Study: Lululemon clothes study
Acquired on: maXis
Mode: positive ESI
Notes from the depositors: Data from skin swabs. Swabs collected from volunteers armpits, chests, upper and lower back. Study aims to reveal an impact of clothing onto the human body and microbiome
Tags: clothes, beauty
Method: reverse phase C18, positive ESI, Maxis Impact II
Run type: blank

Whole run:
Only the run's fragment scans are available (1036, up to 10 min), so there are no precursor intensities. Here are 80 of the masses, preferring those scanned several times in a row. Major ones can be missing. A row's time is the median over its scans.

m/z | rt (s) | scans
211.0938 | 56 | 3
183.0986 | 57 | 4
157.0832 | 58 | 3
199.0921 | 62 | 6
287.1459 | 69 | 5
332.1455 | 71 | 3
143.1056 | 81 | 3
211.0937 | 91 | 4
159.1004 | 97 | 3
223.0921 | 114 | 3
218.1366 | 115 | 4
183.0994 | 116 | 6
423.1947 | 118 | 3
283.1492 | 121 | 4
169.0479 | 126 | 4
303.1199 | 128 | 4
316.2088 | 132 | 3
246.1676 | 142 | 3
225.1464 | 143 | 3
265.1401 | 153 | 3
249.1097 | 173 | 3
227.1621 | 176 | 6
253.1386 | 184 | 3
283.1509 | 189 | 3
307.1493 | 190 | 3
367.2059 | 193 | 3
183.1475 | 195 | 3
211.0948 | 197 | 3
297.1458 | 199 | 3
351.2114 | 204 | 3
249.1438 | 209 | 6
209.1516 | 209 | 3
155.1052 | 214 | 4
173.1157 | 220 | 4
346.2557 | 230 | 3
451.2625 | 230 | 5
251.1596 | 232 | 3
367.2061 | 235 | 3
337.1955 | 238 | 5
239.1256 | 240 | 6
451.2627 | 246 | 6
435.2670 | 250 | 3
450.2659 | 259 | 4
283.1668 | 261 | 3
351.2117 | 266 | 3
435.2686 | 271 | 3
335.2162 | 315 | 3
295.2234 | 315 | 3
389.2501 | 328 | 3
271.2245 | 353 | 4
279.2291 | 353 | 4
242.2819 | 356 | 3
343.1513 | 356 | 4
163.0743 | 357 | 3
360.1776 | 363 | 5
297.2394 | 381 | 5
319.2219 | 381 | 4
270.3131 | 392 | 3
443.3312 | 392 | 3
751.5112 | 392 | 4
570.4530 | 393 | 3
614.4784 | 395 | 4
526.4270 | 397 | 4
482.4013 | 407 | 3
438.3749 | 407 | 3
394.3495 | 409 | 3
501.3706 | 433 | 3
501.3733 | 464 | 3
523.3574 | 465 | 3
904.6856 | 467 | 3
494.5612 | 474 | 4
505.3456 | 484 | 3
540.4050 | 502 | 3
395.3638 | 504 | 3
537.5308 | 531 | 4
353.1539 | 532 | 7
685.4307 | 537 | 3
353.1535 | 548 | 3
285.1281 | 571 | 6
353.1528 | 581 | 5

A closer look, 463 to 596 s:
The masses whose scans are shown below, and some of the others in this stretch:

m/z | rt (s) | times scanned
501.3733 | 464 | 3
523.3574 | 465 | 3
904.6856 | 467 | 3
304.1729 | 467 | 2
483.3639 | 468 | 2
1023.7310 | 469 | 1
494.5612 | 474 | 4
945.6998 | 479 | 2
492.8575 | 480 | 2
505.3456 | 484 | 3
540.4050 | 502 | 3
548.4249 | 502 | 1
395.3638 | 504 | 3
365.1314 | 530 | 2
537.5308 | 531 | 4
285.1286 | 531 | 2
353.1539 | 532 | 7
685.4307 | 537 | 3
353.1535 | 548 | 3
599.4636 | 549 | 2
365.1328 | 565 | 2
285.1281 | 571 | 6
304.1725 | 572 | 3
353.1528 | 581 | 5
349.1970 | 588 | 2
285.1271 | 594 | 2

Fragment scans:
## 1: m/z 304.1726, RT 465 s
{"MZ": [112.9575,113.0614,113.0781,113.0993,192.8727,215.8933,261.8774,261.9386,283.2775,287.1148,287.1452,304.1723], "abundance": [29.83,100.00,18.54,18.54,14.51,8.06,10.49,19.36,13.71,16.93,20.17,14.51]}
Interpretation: Ion formula probably C14H26NO6+. A better scan would help confirm this.

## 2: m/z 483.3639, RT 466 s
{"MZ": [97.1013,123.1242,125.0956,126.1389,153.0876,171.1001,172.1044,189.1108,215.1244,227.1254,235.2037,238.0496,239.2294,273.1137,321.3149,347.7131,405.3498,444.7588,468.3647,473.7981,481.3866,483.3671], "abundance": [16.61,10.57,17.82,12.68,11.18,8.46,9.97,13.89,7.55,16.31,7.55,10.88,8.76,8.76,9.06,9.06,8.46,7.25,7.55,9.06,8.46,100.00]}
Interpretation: Ion formula probably C28H51O6+. May be an in-source fragment.

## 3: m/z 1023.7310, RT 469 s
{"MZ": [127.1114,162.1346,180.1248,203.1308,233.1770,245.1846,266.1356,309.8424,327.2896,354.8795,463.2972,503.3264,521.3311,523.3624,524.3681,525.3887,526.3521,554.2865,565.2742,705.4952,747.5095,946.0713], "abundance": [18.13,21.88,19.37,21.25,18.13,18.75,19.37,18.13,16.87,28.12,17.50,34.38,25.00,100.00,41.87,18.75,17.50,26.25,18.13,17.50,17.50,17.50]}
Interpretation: Composition C56H104NaO14+; not identified further. This ion alone may not settle the call. Some main peaks are unassigned, so the spectrum may be mixed.

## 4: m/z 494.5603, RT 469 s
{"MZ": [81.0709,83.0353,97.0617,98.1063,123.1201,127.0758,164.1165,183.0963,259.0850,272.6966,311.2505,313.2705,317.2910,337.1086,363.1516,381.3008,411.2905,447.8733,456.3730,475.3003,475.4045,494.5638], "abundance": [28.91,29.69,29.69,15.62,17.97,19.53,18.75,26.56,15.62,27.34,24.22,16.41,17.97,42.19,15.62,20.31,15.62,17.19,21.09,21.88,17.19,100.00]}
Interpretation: Ion formula probably C34H72N+. A better scan would help confirm this. Some main peaks are unassigned, so the spectrum may be mixed.

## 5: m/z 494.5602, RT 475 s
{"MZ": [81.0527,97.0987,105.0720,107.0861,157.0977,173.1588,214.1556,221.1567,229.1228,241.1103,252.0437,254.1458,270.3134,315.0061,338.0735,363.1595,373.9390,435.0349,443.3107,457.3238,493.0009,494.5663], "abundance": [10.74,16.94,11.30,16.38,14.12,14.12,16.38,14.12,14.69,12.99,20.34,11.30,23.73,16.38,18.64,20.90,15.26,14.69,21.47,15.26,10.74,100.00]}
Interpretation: Ion formula probably C34H72N+. A better scan would help confirm this. Some main peaks are unassigned, so the spectrum may be mixed.

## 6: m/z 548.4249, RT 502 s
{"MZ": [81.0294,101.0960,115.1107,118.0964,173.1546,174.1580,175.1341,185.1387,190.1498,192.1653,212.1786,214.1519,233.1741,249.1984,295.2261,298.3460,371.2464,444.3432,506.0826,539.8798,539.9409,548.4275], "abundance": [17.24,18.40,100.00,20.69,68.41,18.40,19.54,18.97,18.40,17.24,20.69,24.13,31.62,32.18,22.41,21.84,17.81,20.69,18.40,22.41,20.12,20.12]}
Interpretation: Small ions: 118.0964 C4H12N3O+. No confident formula. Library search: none.

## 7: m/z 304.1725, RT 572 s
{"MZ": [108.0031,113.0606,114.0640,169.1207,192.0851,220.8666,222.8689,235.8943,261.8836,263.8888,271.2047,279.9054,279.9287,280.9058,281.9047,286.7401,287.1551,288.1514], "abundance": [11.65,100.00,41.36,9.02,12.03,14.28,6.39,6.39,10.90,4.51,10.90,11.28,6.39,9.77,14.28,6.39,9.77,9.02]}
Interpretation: Composition C14H26NO6+; not identified further. A better scan would help confirm this.

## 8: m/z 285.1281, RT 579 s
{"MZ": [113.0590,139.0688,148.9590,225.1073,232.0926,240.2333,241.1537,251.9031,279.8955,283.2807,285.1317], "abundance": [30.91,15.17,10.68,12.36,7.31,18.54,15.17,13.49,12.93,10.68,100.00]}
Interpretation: Neutral losses: C2H4O2 to 225.1073, C6H10O4 to 139.0688. No confident formula. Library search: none.

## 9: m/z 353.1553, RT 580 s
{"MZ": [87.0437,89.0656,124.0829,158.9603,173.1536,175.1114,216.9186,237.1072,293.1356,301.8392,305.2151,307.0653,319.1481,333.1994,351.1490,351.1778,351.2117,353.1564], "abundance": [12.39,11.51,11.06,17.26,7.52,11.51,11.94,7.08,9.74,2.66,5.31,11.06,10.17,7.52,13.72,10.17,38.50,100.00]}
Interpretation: Neutral losses: C2H4O2 to 293.1356. Small ions: 87.0437 C4H7O2+. No confident formula. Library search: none.

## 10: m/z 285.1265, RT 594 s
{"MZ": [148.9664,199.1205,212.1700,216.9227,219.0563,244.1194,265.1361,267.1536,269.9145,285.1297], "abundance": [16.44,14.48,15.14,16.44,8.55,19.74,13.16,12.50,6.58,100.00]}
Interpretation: Ion formula probably C13H21N2O3S+.

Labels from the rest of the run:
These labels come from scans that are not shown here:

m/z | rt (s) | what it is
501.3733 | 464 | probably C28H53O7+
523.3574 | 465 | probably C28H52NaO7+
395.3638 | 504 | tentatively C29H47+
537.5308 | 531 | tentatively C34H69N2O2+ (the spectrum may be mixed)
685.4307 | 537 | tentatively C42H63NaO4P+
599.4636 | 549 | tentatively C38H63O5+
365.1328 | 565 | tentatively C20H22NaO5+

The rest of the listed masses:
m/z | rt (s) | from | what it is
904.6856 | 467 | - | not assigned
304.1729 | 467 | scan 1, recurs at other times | tentatively C14H26NO6+ (perhaps background, or a peak's tail)
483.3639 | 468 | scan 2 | tentatively C28H51O6+
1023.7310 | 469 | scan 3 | probably C56H104NaO14+ (the spectrum may be mixed)
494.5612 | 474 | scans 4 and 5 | tentatively C34H72N+ (the spectrum may be mixed)
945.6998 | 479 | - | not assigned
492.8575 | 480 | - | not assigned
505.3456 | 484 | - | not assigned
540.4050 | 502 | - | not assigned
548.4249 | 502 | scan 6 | not assigned
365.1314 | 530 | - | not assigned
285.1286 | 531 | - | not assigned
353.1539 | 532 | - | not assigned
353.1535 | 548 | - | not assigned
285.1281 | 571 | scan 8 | not assigned
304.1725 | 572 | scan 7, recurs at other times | probably C14H26NO6+ (perhaps background, or a peak's tail)
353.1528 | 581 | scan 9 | not assigned
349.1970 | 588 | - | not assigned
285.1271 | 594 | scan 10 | tentatively C13H21N2O3S+